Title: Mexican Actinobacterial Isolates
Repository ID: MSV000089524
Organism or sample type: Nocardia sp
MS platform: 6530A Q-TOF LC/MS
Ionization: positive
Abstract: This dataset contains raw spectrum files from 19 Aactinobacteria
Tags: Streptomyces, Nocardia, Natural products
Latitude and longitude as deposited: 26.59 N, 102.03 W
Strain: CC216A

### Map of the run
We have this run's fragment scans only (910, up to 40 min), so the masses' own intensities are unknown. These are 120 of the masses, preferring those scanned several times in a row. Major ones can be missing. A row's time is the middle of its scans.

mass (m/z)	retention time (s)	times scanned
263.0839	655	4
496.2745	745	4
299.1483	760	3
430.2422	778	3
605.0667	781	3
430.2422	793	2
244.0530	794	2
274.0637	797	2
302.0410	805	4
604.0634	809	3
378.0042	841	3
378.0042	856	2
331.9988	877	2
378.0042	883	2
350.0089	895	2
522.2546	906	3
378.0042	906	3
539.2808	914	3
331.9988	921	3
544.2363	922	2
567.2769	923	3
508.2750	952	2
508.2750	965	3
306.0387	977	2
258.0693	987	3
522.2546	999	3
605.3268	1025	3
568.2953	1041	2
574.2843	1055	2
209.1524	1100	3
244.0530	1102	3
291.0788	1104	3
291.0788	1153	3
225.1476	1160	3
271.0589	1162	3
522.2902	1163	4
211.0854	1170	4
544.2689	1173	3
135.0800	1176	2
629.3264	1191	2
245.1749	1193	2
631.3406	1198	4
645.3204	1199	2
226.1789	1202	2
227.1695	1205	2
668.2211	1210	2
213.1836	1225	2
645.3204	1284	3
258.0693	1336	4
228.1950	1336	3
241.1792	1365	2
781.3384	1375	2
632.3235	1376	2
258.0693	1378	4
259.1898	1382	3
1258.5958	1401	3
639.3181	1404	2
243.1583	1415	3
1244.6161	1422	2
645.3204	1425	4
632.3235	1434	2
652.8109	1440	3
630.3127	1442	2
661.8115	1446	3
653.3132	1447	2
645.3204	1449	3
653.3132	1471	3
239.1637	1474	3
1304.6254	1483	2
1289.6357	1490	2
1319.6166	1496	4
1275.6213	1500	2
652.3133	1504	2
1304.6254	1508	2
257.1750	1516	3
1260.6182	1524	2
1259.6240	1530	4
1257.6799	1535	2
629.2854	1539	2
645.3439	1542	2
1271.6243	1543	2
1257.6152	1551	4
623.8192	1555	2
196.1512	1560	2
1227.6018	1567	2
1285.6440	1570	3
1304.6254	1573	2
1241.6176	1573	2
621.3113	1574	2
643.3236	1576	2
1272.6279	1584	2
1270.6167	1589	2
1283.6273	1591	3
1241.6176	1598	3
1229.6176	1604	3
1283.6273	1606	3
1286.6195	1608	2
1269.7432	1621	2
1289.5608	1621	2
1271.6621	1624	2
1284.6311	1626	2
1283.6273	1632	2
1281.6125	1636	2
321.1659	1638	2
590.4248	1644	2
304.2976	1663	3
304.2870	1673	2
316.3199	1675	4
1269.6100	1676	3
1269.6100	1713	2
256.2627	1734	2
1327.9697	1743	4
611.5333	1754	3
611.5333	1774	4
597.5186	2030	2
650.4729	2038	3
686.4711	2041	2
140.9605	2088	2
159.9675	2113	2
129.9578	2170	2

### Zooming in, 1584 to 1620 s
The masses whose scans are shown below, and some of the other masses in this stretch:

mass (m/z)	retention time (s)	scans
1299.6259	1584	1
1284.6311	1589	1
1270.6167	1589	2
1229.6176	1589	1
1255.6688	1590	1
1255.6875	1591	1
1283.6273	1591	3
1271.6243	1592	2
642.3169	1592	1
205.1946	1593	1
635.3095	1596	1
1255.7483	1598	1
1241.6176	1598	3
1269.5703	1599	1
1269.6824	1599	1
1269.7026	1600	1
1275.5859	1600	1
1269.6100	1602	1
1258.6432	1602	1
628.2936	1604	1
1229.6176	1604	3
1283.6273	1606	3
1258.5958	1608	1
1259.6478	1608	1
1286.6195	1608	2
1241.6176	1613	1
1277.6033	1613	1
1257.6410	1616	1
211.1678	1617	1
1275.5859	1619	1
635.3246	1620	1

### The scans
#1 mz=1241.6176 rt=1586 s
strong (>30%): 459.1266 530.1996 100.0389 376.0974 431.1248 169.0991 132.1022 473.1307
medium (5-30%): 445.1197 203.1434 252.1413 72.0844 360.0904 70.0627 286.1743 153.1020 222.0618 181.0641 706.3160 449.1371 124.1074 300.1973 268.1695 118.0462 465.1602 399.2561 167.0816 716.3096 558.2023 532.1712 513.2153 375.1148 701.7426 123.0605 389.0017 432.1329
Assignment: Ion C61H85N12O16+, likely [M+H]+ of C61H84N12O16; structure open. Estimated probability 0.83. Likely class: Peptidomimetics.
Peaks: 100.0389 = C4H6NO2+; 132.1022 = C6H14NO2+; 153.1020 = C8H13N2O+; 167.0816 = C8H11N2O2+; 169.0991 = C13H13+; 181.0641 = C13H9O+; 203.1434 = C14H19O+
Candidates for C61H84N12O16 [M+H]+, with the chance of each: Cc1c2oc3c(C)ccc(C(=O)NC4C(=O)NC(C(C)C)C(=O)N5CCCC5C(=O)N(C)CC(=O)N(C)C(C(C)C)C(=O)OC4C)c3nc-2c(C(=O)NC2C(=O)NC(C(C)C)C(=O)N3CCC3C(=O)N(C)CC(=O)N(C)C(C(C)C)C(=O)OC2C)c(N)c1=O, p=0.37; Cc1ccc(C(=O)NC2C(=O)NC(C(C)C)C(=O)N3CCCC3C(=O)N(C)CC(=O)N(C)C(C(C)C)C(=O)OC2C)c2nc3c(C(=O)NC4C(=O)NC(C(C)C)C(=O)N5CCCC5C(=O)N(C)CC(=O)N(C)C(C(C)C)C(=O)OC4C)c(N)c(=O)cc-3oc12, p=0.19; Azetomycin I, Cc1c2oc3c(C)ccc(C(=O)NC4C(O)=NC(C(C)C)C(=O)N5CCC5C(=O)N(C)CC(=O)N(C)C(C(C)C)C(=O)OC4C)c3nc-2c(C(=O)NC2C(O)=NC(C(C)C)C(=O)N3CCCC3C(=O)N(C)CC(=O)N(C)C(C(C)C)C(=O)OC2C)c(N)c1=O, p=0.07; Aurantin III, Cc1c2oc3cccc(C(=O)NC4C(O)=NC(C(C)C)C(=O)N5CCCC5C(=O)N(C)CC(=O)N(C)C(C(C)C)C(=O)OC4C)c3nc-2c(C(=O)NC2C(O)=NC(C(C)C)C(=O)N3CCCC3C(=O)N(C)CC(=O)N(C)C(C(C)C)C(=O)OC2C)c(N)c1=O, p=0.06; Actinomycin Do, Cc1c2oc3c(C)ccc(C(=O)NC4C(O)=NC(C(C)C)C(=O)N5CCCC5C(=O)N(C)CC(=O)N(C)C(C(C)C)C(=O)OC4C)c3nc-2c(C(=O)NC2C(O)=NC(C(C)C)C(=O)N3CCCC3C(O)=NCC(=O)N(C)C(C(C)C)C(=O)OC2C)c(N)c1=O, p=0.05; something else, p=0.26

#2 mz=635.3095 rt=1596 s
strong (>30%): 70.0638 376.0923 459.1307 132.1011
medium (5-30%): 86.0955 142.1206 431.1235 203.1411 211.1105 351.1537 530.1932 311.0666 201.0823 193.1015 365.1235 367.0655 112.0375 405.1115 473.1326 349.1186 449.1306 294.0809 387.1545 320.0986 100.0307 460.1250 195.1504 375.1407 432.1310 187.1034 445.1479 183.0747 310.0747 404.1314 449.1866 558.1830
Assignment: Small ions: 86.0955 C5H12N+, 70.0638 C4H8N+. Often a marker: 86.0955 (leucine or isoleucine immonium), 70.0638 (proline immonium); isomers are possible.

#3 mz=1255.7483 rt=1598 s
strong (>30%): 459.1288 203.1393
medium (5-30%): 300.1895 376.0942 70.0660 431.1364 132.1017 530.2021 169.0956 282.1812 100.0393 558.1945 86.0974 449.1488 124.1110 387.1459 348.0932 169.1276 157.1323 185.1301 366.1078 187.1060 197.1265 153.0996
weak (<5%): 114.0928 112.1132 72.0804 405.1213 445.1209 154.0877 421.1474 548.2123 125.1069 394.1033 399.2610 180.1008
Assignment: Small ions: 86.0974 C5H12N+, 70.0660 C4H8N+. Often a marker: 70.0660 (proline immonium); isomers are possible.

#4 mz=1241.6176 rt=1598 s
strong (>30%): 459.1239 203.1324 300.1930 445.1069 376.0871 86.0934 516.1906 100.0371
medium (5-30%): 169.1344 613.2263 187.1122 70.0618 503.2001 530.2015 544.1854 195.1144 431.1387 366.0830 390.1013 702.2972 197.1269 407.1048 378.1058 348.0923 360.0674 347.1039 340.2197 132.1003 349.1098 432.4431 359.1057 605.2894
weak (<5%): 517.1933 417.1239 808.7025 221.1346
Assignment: Best ion formula, uncertain: C61H85N12O16+. Estimated probability 0.68. Likely class: Peptidomimetics.
Peaks: 169.1344 = C9H17N2O+; 187.1122 = C13H15O+
Candidates for C61H84N12O16 [M+H]+, with the chance of each: Cc1c2oc3c(C)ccc(C(=O)NC4C(=O)NC(C(C)C)C(=O)N5CCCC5C(=O)N(C)CC(=O)N(C)C(C(C)C)C(=O)OC4C)c3nc-2c(C(=O)NC2C(=O)NC(C(C)C)C(=O)N3CCC3C(=O)N(C)CC(=O)N(C)C(C(C)C)C(=O)OC2C)c(N)c1=O, p=0.38; Cc1ccc(C(=O)NC2C(=O)NC(C(C)C)C(=O)N3CCCC3C(=O)N(C)CC(=O)N(C)C(C(C)C)C(=O)OC2C)c2nc3c(C(=O)NC4C(=O)NC(C(C)C)C(=O)N5CCCC5C(=O)N(C)CC(=O)N(C)C(C(C)C)C(=O)OC4C)c(N)c(=O)cc-3oc12, p=0.08; Azetomycin I, Cc1c2oc3c(C)ccc(C(=O)NC4C(O)=NC(C(C)C)C(=O)N5CCC5C(=O)N(C)CC(=O)N(C)C(C(C)C)C(=O)OC4C)c3nc-2c(C(=O)NC2C(O)=NC(C(C)C)C(=O)N3CCCC3C(=O)N(C)CC(=O)N(C)C(C(C)C)C(=O)OC2C)c(N)c1=O, p=0.06; Actinomycin Do, Cc1c2oc3c(C)ccc(C(=O)NC4C(O)=NC(C(C)C)C(=O)N5CCCC5C(=O)N(C)CC(=O)N(C)C(C(C)C)C(=O)OC4C)c3nc-2c(C(=O)NC2C(O)=NC(C(C)C)C(=O)N3CCCC3C(O)=NCC(=O)N(C)C(C(C)C)C(=O)OC2C)c(N)c1=O, p=0.05; Aurantin III, Cc1c2oc3cccc(C(=O)NC4C(O)=NC(C(C)C)C(=O)N5CCCC5C(=O)N(C)CC(=O)N(C)C(C(C)C)C(=O)OC4C)c3nc-2c(C(=O)NC2C(O)=NC(C(C)C)C(=O)N3CCCC3C(=O)N(C)CC(=O)N(C)C(C(C)C)C(=O)OC2C)c(N)c1=O, p=0.04; something else, p=0.39

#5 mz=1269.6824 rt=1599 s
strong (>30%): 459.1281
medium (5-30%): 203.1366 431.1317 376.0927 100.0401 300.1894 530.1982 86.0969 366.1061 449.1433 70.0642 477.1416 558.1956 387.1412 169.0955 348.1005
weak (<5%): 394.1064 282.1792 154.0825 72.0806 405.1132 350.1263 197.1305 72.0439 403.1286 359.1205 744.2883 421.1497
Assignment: Small ions: 100.0401 C4H6NO2+, 86.0969 C5H12N+, 70.0642 C4H8N+.

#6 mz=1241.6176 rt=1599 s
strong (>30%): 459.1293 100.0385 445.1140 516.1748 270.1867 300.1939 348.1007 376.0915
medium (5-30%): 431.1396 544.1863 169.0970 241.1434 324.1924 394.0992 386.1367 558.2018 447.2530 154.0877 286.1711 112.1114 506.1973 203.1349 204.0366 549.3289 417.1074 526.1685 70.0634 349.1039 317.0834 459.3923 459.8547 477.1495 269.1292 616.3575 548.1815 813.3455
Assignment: Ion C61H85N12O16+, likely [M+H]+ of C61H84N12O16; structure open. Estimated probability 0.79. Likely class: Peptidomimetics.
Peaks: 70.0634 = C4H8N+; 100.0385 = C4H6NO2+; 112.1114 = C7H14N+; 154.0877 = C8H12NO2+; 169.0970 = C8H13N2O2+
Candidates for C61H84N12O16 [M+H]+, with the chance of each: Cc1c2oc3c(C)ccc(C(=O)NC4C(=O)NC(C(C)C)C(=O)N5CCCC5C(=O)N(C)CC(=O)N(C)C(C(C)C)C(=O)OC4C)c3nc-2c(C(=O)NC2C(=O)NC(C(C)C)C(=O)N3CCC3C(=O)N(C)CC(=O)N(C)C(C(C)C)C(=O)OC2C)c(N)c1=O, p=0.38; Cc1ccc(C(=O)NC2C(=O)NC(C(C)C)C(=O)N3CCCC3C(=O)N(C)CC(=O)N(C)C(C(C)C)C(=O)OC2C)c2nc3c(C(=O)NC4C(=O)NC(C(C)C)C(=O)N5CCCC5C(=O)N(C)CC(=O)N(C)C(C(C)C)C(=O)OC4C)c(N)c(=O)cc-3oc12, p=0.14; Azetomycin I, Cc1c2oc3c(C)ccc(C(=O)NC4C(O)=NC(C(C)C)C(=O)N5CCC5C(=O)N(C)CC(=O)N(C)C(C(C)C)C(=O)OC4C)c3nc-2c(C(=O)NC2C(O)=NC(C(C)C)C(=O)N3CCCC3C(=O)N(C)CC(=O)N(C)C(C(C)C)C(=O)OC2C)c(N)c1=O, p=0.08; Actinomycin Do, Cc1c2oc3c(C)ccc(C(=O)NC4C(O)=NC(C(C)C)C(=O)N5CCCC5C(=O)N(C)CC(=O)N(C)C(C(C)C)C(=O)OC4C)c3nc-2c(C(=O)NC2C(O)=NC(C(C)C)C(=O)N3CCCC3C(O)=NCC(=O)N(C)C(C(C)C)C(=O)OC2C)c(N)c1=O, p=0.06; Aurantin III, Cc1c2oc3cccc(C(=O)NC4C(O)=NC(C(C)C)C(=O)N5CCCC5C(=O)N(C)CC(=O)N(C)C(C(C)C)C(=O)OC4C)c3nc-2c(C(=O)NC2C(O)=NC(C(C)C)C(=O)N3CCCC3C(=O)N(C)CC(=O)N(C)C(C(C)C)C(=O)OC2C)c(N)c1=O, p=0.04; something else, p=0.30

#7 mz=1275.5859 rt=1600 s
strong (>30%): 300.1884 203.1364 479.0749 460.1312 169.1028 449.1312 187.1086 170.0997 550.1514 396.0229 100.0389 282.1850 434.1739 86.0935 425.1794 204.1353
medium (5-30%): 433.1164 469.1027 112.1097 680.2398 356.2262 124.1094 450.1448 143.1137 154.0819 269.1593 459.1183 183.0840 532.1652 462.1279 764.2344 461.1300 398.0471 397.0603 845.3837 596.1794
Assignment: Not annotated.

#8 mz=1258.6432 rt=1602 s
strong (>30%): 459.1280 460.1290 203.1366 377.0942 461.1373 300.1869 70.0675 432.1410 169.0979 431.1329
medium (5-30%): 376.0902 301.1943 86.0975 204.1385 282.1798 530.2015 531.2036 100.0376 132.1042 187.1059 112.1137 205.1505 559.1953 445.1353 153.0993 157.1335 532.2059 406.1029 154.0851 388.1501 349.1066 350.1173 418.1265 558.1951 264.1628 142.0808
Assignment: Best ion formula, uncertain: C62H89N12O16+. What was isolated is the M+1 isotope of that ion. Estimated probability 0.86.

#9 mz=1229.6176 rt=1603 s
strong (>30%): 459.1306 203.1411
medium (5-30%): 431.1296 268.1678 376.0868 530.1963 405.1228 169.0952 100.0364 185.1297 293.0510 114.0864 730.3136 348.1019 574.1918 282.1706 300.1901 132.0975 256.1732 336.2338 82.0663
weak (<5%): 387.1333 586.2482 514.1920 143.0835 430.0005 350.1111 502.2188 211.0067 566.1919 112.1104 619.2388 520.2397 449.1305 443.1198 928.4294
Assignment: Ion C60H85N12O16+, likely [M+H]+ of C60H84N12O16; structure open. Estimated probability 0.82. Likely class: Peptidomimetics.
Peaks: 82.0663 = C5H8N+; 143.0835 = C11H11+; 185.1297 = C9H17N2O2+

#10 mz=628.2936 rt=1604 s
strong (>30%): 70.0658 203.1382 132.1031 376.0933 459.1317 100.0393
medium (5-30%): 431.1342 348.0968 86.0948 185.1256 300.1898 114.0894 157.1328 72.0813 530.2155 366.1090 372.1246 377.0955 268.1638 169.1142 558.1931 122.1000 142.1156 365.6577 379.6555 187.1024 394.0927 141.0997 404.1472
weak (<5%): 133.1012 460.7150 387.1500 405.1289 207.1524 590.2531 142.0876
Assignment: Small ions: 86.0948 C5H12N+, 72.0813 C4H10N+, 70.0658 C4H8N+. Often a marker: 86.0948 (leucine or isoleucine immonium), 70.0658 (proline immonium); isomers are possible.

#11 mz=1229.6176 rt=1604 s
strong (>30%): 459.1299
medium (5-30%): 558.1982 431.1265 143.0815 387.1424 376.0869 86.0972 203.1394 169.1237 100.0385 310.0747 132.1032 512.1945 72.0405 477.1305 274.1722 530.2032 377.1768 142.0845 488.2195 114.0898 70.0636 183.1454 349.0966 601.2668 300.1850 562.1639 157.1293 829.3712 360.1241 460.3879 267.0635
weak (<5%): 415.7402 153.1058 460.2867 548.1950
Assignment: Best ion formula, uncertain: C60H85N12O16+. Estimated probability 0.58.
Peaks: 70.0636 = C4H8N+; 86.0972 = C5H12N+; 100.0385 = C4H6NO2+; 132.1032 = C6H14NO2+; 143.0815 = C6H11N2O2+; 169.1237 = C10H17O2+; 203.1394 = C9H19N2O3+
Candidates for C60H84N12O16 [M+H]+, with the chance of each: Actinomycin F9, Cc1c2oc3c(C)ccc(C(=O)NC4C(O)=NC(C(C)C)C(=O)N5CCCC5C(=O)N(C)CC(=O)N(C)C(C(C)C)C(=O)OC4C)c3nc-2c(C(=O)NC2C(O)=NC(C(C)C)C(=O)N(C)CC(=O)N(C)CC(=O)N(C)C(C(C)C)C(=O)OC2C)c(N)c1=O, p=0.06; Cc1c2oc3c(C)ccc(C(=O)NC4C(=O)NC(C(C)C)C(=O)N(C)CC(=O)N(C)CC(=O)N(C)C(C(C)C)C(=O)OC4C)c3nc-2c(C(=O)NC2C(=O)NC(C(C)C)C(=O)N3CCCC3C(=O)N(C)CC(=O)N(C)C(C(C)C)C(=O)OC2C)c(N)c1=O, p=0.05; Cc1c2oc3c(C)ccc(C(=O)NC4C(=O)NC(C(C)C)C(=O)N5CCCC5C(=O)N(C)CC(=O)N(C)C(C(C)C)C(=O)OC4C)c3nc-2c(C(=O)NC2CC(C)OC(=O)C(C(C)C)N(C)C(=O)N(C)C(=O)CN(C)C(=O)C(C(C)C)NC2=O)c(N)c1=O, p=0.05; something else, p=0.84

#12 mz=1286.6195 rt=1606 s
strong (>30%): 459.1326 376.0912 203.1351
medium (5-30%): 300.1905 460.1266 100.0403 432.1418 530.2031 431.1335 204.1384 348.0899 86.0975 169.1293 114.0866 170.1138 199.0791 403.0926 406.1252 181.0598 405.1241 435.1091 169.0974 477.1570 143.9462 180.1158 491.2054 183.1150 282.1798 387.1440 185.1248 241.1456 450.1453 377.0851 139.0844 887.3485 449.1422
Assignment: Small ions: 100.0403 C4H6NO2+, 86.0975 C5H12N+.

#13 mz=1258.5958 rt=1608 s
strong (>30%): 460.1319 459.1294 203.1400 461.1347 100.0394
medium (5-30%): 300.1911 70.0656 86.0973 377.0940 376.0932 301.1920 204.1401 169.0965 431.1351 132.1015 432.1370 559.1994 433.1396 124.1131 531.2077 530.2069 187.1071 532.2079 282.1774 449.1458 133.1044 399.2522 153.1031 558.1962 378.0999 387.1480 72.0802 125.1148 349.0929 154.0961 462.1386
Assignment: Small ions: 124.1131 C8H14N+, 86.0973 C5H12N+, 72.0802 C4H10N+, 70.0656 C4H8N+. Often a marker: 86.0973 (leucine or isoleucine immonium), 70.0656 (proline immonium); isomers are possible.

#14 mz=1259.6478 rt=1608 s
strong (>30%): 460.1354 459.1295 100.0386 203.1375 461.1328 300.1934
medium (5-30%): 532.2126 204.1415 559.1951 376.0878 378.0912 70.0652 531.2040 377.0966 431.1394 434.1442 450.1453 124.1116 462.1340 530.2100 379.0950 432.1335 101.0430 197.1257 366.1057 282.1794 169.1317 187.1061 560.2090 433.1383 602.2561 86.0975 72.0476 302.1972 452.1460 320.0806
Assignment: Best ion formula, uncertain: C62H89N12O16+. What was isolated is the M+2 isotope of that ion. Estimated probability 0.72.

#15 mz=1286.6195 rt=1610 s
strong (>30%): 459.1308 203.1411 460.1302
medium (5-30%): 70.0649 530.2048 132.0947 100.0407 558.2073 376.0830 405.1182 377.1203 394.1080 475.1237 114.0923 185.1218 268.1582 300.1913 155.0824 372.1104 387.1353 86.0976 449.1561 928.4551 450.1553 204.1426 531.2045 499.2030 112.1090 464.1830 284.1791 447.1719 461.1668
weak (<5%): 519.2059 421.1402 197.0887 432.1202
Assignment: Small ions: 100.0407 C4H6NO2+, 86.0976 C5H12N+, 70.0649 C4H8N+. Often a marker: 70.0649 (proline immonium); isomers are possible.

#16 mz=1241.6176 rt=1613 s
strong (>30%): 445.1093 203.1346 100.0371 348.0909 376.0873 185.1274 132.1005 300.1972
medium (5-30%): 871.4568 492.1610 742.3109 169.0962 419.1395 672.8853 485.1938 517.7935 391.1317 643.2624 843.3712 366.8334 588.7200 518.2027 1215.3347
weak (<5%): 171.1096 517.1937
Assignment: Ion C61H85N12O16+, likely [M+H]+ of C61H84N12O16; structure open. Estimated probability 0.84. Likely class: Peptidomimetics.
Peaks: 169.0962 = C8H13N2O2+
Candidates for C61H84N12O16 [M+H]+, with the chance of each: Cc1c2oc3c(C)ccc(C(=O)NC4C(=O)NC(C(C)C)C(=O)N5CCCC5C(=O)N(C)CC(=O)N(C)C(C(C)C)C(=O)OC4C)c3nc-2c(C(=O)NC2C(=O)NC(C(C)C)C(=O)N3CCC3C(=O)N(C)CC(=O)N(C)C(C(C)C)C(=O)OC2C)c(N)c1=O, p=0.38; Cc1ccc(C(=O)NC2C(=O)NC(C(C)C)C(=O)N3CCCC3C(=O)N(C)CC(=O)N(C)C(C(C)C)C(=O)OC2C)c2nc3c(C(=O)NC4C(=O)NC(C(C)C)C(=O)N5CCCC5C(=O)N(C)CC(=O)N(C)C(C(C)C)C(=O)OC4C)c(N)c(=O)cc-3oc12, p=0.18; Aurantin III, Cc1c2oc3cccc(C(=O)NC4C(O)=NC(C(C)C)C(=O)N5CCCC5C(=O)N(C)CC(=O)N(C)C(C(C)C)C(=O)OC4C)c3nc-2c(C(=O)NC2C(O)=NC(C(C)C)C(=O)N3CCCC3C(=O)N(C)CC(=O)N(C)C(C(C)C)C(=O)OC2C)c(N)c1=O, p=0.05; Actinomycin Do, Cc1c2oc3c(C)ccc(C(=O)NC4C(O)=NC(C(C)C)C(=O)N5CCCC5C(=O)N(C)CC(=O)N(C)C(C(C)C)C(=O)OC4C)c3nc-2c(C(=O)NC2C(O)=NC(C(C)C)C(=O)N3CCCC3C(O)=NCC(=O)N(C)C(C(C)C)C(=O)OC2C)c(N)c1=O, p=0.05; Azetomycin I, Cc1c2oc3c(C)ccc(C(=O)NC4C(O)=NC(C(C)C)C(=O)N5CCC5C(=O)N(C)CC(=O)N(C)C(C(C)C)C(=O)OC4C)c3nc-2c(C(=O)NC2C(O)=NC(C(C)C)C(=O)N3CCCC3C(=O)N(C)CC(=O)N(C)C(C(C)C)C(=O)OC2C)c(N)c1=O, p=0.03; something else, p=0.31

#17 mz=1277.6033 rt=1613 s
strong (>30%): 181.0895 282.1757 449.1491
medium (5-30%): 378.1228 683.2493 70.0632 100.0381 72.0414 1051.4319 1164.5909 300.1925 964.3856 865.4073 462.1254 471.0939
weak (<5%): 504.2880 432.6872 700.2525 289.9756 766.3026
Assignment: [M+Na]+ of C62H86N12O16; a weak lead is Actinomycin D, Cc1c2oc3c(C)ccc(C(=O)NC4C(=O)NC(C(C)C)C(=O)N5CCCC5C(=O)N(C)CC(=O)N(C)C(C(C)C)C(=O)OC4C)c3nc-2c(C(=O)NC2C(=O)NC(C(C)C)C(=O)N3CCCC3C(=O)N(C)CC(=O)N(C)C(C(C)C)C(=O)OC2C)c(N)c1=O or something close to it. Another ion of the same compound would help confirm this. Estimated probability 0.68.
Peaks: 70.0632 = C4H8N+

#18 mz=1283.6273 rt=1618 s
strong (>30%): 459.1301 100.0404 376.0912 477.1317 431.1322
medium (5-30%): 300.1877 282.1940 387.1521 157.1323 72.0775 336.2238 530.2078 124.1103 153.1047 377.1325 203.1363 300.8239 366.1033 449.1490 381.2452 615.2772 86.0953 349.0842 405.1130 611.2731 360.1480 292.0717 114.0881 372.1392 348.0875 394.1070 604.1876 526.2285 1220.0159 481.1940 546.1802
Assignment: Small ions: 100.0404 C4H6NO2+, 86.0953 C5H12N+.

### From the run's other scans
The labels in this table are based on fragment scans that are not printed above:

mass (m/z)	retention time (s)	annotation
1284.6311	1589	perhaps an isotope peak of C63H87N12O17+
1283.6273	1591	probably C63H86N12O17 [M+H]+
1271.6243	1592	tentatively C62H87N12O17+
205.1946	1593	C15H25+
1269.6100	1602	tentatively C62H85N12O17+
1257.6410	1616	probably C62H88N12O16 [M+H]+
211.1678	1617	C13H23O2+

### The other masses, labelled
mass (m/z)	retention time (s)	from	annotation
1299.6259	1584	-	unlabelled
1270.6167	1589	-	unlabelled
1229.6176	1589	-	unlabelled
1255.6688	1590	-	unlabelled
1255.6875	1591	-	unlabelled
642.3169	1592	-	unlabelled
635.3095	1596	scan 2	unlabelled
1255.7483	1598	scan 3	unlabelled
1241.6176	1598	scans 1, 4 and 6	probably C61H84N12O16 [M+H]+
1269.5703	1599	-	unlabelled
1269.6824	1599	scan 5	unlabelled
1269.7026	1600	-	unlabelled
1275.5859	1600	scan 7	unlabelled
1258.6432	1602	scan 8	perhaps an isotope peak of C62H89N12O16+
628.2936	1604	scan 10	unlabelled
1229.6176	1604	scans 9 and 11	probably C60H84N12O16 [M+H]+
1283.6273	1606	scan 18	unlabelled
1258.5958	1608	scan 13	unlabelled
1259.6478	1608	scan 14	perhaps an isotope peak of C62H89N12O16+
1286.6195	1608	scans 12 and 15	unlabelled
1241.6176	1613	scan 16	probably C61H84N12O16 [M+H]+
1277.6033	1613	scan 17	tentatively Actinomycin D or an isomer, C62H86N12O16 [M+Na]+
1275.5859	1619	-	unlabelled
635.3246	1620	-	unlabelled